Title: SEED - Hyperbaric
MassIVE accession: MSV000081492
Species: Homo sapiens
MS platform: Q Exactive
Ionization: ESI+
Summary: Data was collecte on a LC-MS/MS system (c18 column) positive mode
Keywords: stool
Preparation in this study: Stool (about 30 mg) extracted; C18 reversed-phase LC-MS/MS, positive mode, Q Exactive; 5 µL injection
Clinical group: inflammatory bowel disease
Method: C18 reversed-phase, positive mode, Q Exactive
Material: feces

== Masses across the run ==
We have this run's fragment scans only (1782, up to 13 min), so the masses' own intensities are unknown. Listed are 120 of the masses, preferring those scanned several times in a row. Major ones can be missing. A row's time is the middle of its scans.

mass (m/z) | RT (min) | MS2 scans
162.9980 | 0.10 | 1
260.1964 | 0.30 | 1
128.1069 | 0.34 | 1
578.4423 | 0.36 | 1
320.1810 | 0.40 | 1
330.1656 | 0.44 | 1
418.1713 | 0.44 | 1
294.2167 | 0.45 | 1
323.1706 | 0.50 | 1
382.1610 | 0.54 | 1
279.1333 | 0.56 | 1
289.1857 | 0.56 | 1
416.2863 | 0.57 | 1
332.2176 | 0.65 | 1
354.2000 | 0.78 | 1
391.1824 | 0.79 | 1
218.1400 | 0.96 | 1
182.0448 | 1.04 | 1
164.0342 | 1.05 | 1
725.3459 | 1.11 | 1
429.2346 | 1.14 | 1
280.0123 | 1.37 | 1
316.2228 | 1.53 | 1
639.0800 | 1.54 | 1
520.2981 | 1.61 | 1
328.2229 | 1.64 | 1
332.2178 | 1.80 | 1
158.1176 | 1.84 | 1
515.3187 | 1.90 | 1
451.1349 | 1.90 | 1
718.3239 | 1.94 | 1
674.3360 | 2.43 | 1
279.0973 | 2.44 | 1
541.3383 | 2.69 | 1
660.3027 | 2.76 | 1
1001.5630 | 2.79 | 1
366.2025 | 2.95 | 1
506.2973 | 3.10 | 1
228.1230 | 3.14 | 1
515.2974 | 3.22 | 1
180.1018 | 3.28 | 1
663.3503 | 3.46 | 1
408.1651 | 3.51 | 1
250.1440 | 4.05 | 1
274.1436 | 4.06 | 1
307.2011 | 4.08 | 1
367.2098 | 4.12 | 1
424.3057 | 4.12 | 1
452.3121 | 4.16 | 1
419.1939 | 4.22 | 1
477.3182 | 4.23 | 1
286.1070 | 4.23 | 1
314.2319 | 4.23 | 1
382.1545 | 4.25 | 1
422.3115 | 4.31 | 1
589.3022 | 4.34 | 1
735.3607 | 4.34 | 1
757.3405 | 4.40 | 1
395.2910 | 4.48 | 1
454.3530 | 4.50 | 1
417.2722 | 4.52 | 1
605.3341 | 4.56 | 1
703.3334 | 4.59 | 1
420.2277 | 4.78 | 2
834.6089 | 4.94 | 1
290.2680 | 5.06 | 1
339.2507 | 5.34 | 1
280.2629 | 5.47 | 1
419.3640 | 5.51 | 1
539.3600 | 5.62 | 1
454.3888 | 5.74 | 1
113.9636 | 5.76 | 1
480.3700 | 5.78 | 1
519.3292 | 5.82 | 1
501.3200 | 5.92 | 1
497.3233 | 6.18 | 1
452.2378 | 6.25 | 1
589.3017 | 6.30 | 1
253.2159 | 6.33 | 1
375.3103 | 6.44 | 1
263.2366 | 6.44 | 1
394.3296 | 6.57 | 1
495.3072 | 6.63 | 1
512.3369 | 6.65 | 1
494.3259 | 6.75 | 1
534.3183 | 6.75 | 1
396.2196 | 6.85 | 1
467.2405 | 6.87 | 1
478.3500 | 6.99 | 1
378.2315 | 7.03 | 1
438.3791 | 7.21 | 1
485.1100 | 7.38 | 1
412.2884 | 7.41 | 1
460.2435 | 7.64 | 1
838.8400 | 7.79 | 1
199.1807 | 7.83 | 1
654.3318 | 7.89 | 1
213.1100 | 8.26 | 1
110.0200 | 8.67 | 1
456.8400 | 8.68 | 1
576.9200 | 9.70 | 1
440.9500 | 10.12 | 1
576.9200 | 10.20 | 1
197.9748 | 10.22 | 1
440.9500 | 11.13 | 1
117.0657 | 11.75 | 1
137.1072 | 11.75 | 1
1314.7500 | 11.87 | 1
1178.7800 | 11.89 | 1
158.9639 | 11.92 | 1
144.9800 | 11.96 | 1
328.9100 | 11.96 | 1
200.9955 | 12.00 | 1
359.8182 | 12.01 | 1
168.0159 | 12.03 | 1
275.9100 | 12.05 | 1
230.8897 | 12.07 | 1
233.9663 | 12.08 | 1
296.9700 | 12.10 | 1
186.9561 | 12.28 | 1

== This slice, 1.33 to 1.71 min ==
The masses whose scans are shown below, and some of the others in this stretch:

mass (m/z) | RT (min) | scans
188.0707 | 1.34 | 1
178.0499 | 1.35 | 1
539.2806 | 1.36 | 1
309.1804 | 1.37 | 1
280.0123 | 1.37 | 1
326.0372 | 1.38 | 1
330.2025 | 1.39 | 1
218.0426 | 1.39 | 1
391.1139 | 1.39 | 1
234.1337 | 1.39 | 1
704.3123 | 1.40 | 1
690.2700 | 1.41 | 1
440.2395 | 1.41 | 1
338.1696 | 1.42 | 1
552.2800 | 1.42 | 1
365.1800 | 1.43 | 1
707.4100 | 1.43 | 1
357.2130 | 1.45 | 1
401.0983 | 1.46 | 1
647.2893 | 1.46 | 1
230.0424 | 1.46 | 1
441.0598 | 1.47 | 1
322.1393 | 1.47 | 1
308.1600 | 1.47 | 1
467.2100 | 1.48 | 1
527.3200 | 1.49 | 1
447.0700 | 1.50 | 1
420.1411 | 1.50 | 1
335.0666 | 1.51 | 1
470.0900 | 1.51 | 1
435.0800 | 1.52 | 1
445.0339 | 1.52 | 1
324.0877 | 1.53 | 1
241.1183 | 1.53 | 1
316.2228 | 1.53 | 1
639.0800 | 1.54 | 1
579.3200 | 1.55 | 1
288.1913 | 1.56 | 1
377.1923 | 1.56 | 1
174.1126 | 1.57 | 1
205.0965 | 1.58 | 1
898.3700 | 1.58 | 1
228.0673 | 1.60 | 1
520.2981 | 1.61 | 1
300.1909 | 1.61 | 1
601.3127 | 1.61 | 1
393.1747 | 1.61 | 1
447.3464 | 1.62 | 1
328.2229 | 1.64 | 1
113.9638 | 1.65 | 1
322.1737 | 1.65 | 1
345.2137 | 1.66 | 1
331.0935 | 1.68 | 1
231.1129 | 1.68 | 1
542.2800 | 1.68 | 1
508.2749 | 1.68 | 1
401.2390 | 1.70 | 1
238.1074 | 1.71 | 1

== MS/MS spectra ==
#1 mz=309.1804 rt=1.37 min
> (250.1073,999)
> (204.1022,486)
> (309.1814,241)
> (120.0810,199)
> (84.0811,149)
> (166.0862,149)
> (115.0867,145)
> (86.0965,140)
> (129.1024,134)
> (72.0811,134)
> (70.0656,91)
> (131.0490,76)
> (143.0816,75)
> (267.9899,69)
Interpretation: Peaks explained: 250.1073 C13H16NO4+, 204.1022 C12H14NO2+, 120.0810 C8H10N+, 84.0811 C5H10N+. Ion C16H25N2O4+, likely [M]+ of C16H25N2O4; structure open. Confidence 0.87.
Candidates for C16H25N2O4 [M]+, with the chance of each:
C[N+](C)(C)CC(O)CC(=O)NC(Cc1ccccc1)C(=O)O (in silico): 0.21
other: 0.79

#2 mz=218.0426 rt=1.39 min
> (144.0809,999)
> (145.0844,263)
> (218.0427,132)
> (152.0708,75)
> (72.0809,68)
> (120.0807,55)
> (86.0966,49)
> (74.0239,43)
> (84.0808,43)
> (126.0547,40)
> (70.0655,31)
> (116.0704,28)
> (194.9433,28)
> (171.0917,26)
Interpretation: The ion is C9H9NNaO4+. This ion alone may not settle the call. Some main peaks are unassigned, so the spectrum may be mixed.

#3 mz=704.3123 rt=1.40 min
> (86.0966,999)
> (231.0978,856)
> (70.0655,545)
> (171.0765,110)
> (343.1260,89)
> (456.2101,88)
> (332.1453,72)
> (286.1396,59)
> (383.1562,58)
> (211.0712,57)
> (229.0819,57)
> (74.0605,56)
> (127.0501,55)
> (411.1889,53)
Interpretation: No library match. No formula scored well. Small ions: 171.0765 C7H11N2O3+, 127.0501 C5H7N2O2+, 86.0966 C5H12N+, 74.0605 C3H8NO+, 70.0655 C4H8N+. Commonly read as 86.0966 (leucine or isoleucine immonium), 70.0655 (proline immonium), though other structures fit.

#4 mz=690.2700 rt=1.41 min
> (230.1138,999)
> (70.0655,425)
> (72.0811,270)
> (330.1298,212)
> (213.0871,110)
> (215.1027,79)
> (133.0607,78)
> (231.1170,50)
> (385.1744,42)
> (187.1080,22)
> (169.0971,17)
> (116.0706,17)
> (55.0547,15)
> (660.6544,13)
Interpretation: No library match. No formula scored well. Small ions: 72.0811 C4H10N+, 70.0655 C4H8N+. Commonly read as 70.0655 (proline immonium), though other structures fit.

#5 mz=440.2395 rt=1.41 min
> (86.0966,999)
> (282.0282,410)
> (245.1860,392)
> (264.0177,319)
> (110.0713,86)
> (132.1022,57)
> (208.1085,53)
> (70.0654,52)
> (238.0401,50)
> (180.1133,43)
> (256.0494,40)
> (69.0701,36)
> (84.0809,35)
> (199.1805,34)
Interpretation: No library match. No formula scored well. Small ions: 132.1022 C6H14NO2+, 110.0713 C5H8N3+, 86.0966 C5H12N+, 70.0654 C4H8N+. Commonly read as 86.0966 (leucine or isoleucine immonium), though other structures fit.

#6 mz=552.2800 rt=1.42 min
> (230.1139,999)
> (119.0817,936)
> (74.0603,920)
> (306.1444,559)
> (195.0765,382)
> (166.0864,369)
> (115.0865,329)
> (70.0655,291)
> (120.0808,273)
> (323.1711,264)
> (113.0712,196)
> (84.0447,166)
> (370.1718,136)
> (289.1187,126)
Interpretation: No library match. No formula scored well. Small ions: 120.0808 C8H10N+, 119.0817 C4H11N2O2+, 115.0865 C5H11N2O+, 74.0603 C3H8NO+, 70.0655 C4H8N+. Commonly read as 120.0808 (phenylalanine immonium), 70.0655 (proline immonium), though other structures fit.

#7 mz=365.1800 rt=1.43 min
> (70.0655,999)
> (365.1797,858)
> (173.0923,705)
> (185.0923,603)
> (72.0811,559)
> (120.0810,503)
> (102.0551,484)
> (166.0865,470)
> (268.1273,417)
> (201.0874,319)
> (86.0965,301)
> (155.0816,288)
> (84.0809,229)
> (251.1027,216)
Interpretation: Ion C15H26N4NaO5+, likely [M+Na]+ of C15H26N4O5; structure open. This ion alone may not settle the call. Confidence 0.83.

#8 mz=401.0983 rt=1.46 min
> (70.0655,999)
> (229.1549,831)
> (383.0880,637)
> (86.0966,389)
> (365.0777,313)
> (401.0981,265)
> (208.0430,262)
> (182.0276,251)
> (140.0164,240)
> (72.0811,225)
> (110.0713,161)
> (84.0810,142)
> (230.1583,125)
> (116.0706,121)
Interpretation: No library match. No formula scored well. Precursor loses H2O to 383.0880, 2 H2O to 365.0777. Small ions: 110.0713 C5H8N3+, 86.0966 C5H12N+, 84.0810 C5H10N+, 72.0811 C4H10N+, 70.0655 C4H8N+. Commonly read as 110.0713 (histidine immonium), 86.0966 (leucine or isoleucine immonium), 70.0655 (proline immonium), though other structures fit.

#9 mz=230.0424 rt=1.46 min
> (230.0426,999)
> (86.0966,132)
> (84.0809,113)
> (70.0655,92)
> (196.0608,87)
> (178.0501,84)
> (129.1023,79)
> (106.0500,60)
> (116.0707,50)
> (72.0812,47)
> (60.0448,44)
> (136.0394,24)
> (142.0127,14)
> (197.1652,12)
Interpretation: The ion is C10H9NNaO4+. This ion alone may not settle the call.

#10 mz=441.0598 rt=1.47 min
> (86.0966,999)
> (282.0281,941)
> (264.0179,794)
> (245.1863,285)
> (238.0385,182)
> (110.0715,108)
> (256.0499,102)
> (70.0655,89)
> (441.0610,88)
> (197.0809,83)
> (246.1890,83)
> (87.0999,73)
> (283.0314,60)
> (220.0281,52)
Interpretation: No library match. No formula scored well. Small ions: 86.0966 C5H12N+, 70.0655 C4H8N+. Commonly read as 86.0966 (leucine or isoleucine immonium), though other structures fit.

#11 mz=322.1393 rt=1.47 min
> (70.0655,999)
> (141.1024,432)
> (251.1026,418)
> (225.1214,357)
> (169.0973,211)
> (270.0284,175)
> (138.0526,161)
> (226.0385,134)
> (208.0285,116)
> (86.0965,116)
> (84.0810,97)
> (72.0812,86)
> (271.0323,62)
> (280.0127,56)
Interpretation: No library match. Tentative formulas, best first: C15H20N3O5+ 0.41. Small ions: 169.0973 C8H13N2O2+, 141.1024 C7H13N2O+, 86.0965 C5H12N+, 84.0810 C5H10N+, 70.0655 C4H8N+. Commonly read as 70.0655 (proline immonium), though other structures fit.

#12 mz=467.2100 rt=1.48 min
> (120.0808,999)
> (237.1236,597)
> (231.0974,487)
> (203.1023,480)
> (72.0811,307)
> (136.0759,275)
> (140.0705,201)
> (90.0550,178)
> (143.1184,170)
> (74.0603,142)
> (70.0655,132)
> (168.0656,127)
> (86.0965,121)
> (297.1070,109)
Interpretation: Best ion formula, uncertain: C19H32N4NaO8+. This ion alone may not settle the call. Confidence 0.67.

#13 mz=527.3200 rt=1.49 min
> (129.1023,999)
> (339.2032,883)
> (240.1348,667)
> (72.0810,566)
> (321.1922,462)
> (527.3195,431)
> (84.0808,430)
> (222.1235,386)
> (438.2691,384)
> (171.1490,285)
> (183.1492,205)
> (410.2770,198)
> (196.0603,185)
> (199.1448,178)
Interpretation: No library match. No formula scored well. Small ions: 129.1023 C6H13N2O+, 84.0808 C5H10N+, 72.0810 C4H10N+. Commonly read as 84.0808 (lysine or pipecolate immonium), though other structures fit.

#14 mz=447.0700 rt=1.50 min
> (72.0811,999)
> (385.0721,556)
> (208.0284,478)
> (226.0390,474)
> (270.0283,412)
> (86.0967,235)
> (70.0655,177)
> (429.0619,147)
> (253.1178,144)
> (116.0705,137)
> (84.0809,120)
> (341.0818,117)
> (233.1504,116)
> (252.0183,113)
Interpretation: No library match. Tentative formulas, best first: C16H19N2O11S+ 0.25. Small ions: 116.0705 C5H10NO2+, 86.0967 C5H12N+, 84.0809 C5H10N+, 72.0811 C4H10N+, 70.0655 C4H8N+. Commonly read as 86.0967 (leucine or isoleucine immonium), 70.0655 (proline immonium), though other structures fit.

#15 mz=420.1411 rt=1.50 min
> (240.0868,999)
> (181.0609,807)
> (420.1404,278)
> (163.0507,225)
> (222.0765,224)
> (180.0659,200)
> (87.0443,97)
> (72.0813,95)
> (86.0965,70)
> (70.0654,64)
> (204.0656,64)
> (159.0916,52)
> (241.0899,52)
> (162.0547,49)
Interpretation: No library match. Tentative formulas, best first: C19H22N3O8+ 0.31. Small ions: 159.0916 C10H11N2+, 87.0443 C4H7O2+, 86.0965 C5H12N+, 72.0813 C4H10N+, 70.0654 C4H8N+.

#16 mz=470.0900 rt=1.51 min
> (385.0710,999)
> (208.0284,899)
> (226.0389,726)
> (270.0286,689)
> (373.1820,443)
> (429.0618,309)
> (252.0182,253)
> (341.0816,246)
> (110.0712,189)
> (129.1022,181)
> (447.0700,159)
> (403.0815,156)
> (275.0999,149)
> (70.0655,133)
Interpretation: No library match. No formula scored well. Small ions: 129.1022 C6H13N2O+, 110.0712 C5H8N3+, 70.0655 C4H8N+. Commonly read as 110.0712 (histidine immonium), though other structures fit.

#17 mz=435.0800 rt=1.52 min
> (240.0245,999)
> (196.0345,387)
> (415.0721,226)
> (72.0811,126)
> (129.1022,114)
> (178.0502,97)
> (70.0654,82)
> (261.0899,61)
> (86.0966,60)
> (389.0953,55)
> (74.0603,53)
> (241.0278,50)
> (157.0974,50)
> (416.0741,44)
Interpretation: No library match. Tentative formulas, best first: C20H14F3N2O6+ 0.10. Small ions: 129.1022 C6H13N2O+, 86.0966 C5H12N+, 74.0603 C3H8NO+, 72.0811 C4H10N+, 70.0654 C4H8N+.

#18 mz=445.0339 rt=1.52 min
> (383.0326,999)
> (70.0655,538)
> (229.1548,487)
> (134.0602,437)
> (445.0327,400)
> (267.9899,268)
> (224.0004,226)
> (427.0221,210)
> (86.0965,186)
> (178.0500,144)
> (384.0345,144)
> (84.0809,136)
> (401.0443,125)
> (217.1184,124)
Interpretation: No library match. No formula scored well. Precursor loses H2O to 427.0221, CO2 to 401.0443. Small ions: 86.0965 C5H12N+, 84.0809 C5H10N+, 70.0655 C4H8N+. Commonly read as 86.0965 (leucine or isoleucine immonium), 70.0655 (proline immonium), though other structures fit.

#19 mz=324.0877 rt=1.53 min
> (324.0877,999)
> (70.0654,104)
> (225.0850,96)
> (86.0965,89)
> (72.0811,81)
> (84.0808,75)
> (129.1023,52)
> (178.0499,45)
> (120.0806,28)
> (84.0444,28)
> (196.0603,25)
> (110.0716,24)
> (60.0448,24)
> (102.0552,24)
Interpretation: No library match. No formula scored well. Small ions: 129.1023 C6H13N2O+, 86.0965 C5H12N+, 84.0808 C5H10N+, 72.0811 C4H10N+, 70.0654 C4H8N+. Commonly read as 86.0965 (leucine or isoleucine immonium), 84.0808 (lysine or pipecolate immonium), 70.0654 (proline immonium), though other structures fit.

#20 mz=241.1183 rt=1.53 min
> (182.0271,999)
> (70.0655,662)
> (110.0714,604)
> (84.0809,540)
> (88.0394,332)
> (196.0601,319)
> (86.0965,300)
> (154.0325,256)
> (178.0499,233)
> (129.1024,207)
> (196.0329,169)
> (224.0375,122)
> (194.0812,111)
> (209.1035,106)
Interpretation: Best ion formula, uncertain: C11H17N2O4+. This scan alone may not settle the call. Confidence 0.79.

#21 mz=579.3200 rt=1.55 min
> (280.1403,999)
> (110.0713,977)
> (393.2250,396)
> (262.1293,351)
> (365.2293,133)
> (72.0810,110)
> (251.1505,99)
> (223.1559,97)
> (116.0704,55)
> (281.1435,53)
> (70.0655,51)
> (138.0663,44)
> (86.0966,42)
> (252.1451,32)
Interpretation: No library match. No formula scored well. Small ions: 116.0704 C5H10NO2+, 110.0713 C5H8N3+, 72.0810 C4H10N+, 70.0655 C4H8N+. Commonly read as 110.0713 (histidine immonium), though other structures fit.

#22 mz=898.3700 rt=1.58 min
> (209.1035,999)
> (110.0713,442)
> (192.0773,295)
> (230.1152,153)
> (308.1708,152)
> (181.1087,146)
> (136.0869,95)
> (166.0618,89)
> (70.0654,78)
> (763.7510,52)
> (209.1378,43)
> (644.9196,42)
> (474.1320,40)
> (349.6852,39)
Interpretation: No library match. No formula scored well. Small ions: 136.0869 C7H10N3+, 110.0713 C5H8N3+, 70.0654 C4H8N+. Commonly read as 110.0713 (histidine immonium), though other structures fit.

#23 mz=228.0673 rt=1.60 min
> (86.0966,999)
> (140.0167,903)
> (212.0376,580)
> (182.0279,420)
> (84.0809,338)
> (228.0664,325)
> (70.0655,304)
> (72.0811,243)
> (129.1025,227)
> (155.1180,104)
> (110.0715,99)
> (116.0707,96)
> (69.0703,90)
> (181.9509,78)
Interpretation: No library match. No formula scored well. Small ions: 116.0707 C5H10NO2+, 86.0966 C5H12N+, 84.0809 C5H10N+, 72.0811 C4H10N+, 70.0655 C4H8N+. Commonly read as 86.0966 (leucine or isoleucine immonium), 84.0809 (lysine or pipecolate immonium), 70.0655 (proline immonium), though other structures fit.

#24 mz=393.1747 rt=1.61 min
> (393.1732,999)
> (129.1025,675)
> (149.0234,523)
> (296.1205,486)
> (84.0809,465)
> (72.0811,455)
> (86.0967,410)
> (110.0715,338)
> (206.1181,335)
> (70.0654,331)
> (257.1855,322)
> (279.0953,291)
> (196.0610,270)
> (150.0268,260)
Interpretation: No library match. No formula scored well. Small ions: 129.1025 C6H13N2O+, 86.0967 C5H12N+, 84.0809 C5H10N+, 72.0811 C4H10N+, 70.0654 C4H8N+. Commonly read as 86.0967 (leucine or isoleucine immonium), 84.0809 (lysine or pipecolate immonium), 70.0654 (proline immonium), though other structures fit.

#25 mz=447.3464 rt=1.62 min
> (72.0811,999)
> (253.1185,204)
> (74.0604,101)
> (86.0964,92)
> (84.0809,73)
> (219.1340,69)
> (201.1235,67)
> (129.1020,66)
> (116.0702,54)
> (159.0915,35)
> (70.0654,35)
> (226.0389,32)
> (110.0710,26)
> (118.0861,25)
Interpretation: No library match. No formula scored well. Small ions: 116.0702 C5H10NO2+, 86.0964 C5H12N+, 84.0809 C5H10N+, 74.0604 C3H8NO+, 72.0811 C4H10N+.

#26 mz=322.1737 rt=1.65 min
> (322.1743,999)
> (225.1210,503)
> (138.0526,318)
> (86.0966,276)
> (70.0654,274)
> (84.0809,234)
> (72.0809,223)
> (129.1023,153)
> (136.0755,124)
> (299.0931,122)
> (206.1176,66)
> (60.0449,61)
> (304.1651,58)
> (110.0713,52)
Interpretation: Fragment formulas: 225.1210 C9H18N2NaO3+, 138.0526 C5H9NNaO2+, 86.0966 C5H12N+. Ion C14H25N3NaO4+, likely [M+Na]+ of C14H25N3O4; structure open. Confidence 0.90.
Candidates for C14H25N3O4 [M+Na]+, with the chance of each:
Leu-Ala-Pro, CC(C)CC(N)C(=O)NC(C)C(=O)N1CCCC1C(=O)O: 0.16
Ile-Ala-Pro, CCC(C)C(N)C(=O)NC(C)C(=O)N1CCCC1C(=O)O: 0.15
other: 0.69

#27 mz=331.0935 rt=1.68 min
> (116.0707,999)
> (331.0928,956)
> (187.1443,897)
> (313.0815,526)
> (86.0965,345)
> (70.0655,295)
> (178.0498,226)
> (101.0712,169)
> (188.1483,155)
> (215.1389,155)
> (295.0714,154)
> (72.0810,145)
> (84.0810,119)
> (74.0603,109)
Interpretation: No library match. Tentative formulas, best first: C11H20N2NaO6S+ 0.39. Precursor loses 2 H2O to 295.0714. Small ions: 116.0707 C5H10NO2+, 101.0712 C4H9N2O+, 86.0965 C5H12N+, 72.0810 C4H10N+, 70.0655 C4H8N+. Commonly read as 86.0965 (leucine or isoleucine immonium), 70.0655 (proline immonium), though other structures fit.

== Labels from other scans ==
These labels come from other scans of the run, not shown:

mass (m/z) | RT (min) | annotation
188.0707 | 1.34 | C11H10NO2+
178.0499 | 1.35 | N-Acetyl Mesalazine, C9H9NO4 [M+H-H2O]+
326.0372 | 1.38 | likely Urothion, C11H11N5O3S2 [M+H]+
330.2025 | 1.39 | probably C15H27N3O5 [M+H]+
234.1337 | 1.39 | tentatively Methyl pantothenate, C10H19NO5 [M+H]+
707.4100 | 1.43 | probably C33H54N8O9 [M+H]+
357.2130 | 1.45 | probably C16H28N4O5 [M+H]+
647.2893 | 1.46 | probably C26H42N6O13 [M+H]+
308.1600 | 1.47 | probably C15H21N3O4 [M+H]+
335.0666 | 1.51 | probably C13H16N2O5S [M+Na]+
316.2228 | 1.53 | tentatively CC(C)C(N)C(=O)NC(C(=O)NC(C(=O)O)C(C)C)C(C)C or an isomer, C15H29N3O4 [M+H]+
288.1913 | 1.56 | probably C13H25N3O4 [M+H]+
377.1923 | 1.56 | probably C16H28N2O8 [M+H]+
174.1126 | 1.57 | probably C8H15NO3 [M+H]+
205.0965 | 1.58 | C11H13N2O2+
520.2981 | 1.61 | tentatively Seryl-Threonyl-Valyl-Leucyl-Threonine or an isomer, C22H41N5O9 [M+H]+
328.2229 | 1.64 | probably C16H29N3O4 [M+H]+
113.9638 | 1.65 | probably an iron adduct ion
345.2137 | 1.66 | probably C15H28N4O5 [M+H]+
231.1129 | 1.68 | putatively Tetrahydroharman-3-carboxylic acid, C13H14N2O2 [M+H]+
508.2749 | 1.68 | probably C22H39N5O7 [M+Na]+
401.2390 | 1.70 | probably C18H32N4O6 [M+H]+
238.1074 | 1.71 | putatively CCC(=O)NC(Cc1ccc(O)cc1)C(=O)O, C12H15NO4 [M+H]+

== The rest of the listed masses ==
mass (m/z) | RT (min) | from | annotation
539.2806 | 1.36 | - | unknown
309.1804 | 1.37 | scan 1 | probably C16H25N2O4 [M]+
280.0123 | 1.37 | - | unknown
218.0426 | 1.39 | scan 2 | probably C9H9NNaO4+ (the spectrum may be mixed)
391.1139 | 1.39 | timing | probably [2M+H]+ of the molecule that gives 178.0499 (N-Acetyl Mesalazine)
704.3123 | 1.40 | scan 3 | unknown
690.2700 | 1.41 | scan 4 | unknown
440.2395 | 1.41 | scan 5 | unknown
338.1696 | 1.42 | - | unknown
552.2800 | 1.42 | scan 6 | unknown
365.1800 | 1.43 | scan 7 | probably C15H26N4O5 [M+Na]+
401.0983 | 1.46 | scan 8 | unknown
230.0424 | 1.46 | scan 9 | probably C10H9NNaO4+
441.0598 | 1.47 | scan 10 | unknown
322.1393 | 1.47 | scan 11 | unknown
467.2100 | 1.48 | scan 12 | tentatively C19H32N4NaO8+
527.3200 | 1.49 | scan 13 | unknown
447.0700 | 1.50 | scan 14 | unknown
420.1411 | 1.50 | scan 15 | unknown
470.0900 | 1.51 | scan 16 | unknown
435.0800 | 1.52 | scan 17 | unknown
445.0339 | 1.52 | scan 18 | unknown
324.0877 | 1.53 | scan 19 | unknown
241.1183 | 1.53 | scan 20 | tentatively C11H17N2O4+
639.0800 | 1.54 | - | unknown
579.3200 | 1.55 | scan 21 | unknown
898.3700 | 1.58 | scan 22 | unknown
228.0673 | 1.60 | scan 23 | unknown
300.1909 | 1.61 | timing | probably [M+H]+ of the molecule that gives 322.1737 (C14H25N3O4)
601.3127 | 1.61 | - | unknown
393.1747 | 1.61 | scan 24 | unknown
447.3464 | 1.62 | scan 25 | unknown
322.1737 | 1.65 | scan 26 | probably C14H25N3O4 [M+Na]+
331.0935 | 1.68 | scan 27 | unknown
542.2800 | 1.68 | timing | probably [M+Na]+ of the molecule that gives 520.2981 (tentatively Seryl-Threonyl-Valyl-Leucyl-Threonine or an isomer)

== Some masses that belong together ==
- At 1.35 min, 2 masses probably come from one molecule, N-Acetyl Mesalazine (C9H9NO4): 178.0499 [M+H-H2O]+ and 391.1139 [2M+H]+.
- At 1.61 min, 2 masses probably come from one molecule, tentatively Seryl-Threonyl-Valyl-Leucyl-Threonine or an isomer (C22H41N5O9): 520.2981 [M+H]+ and 542.2800 [M+Na]+.
- At 1.65 min, 2 masses probably come from one molecule, C14H25N3O4: 322.1737 [M+Na]+ and 300.1909 [M+H]+.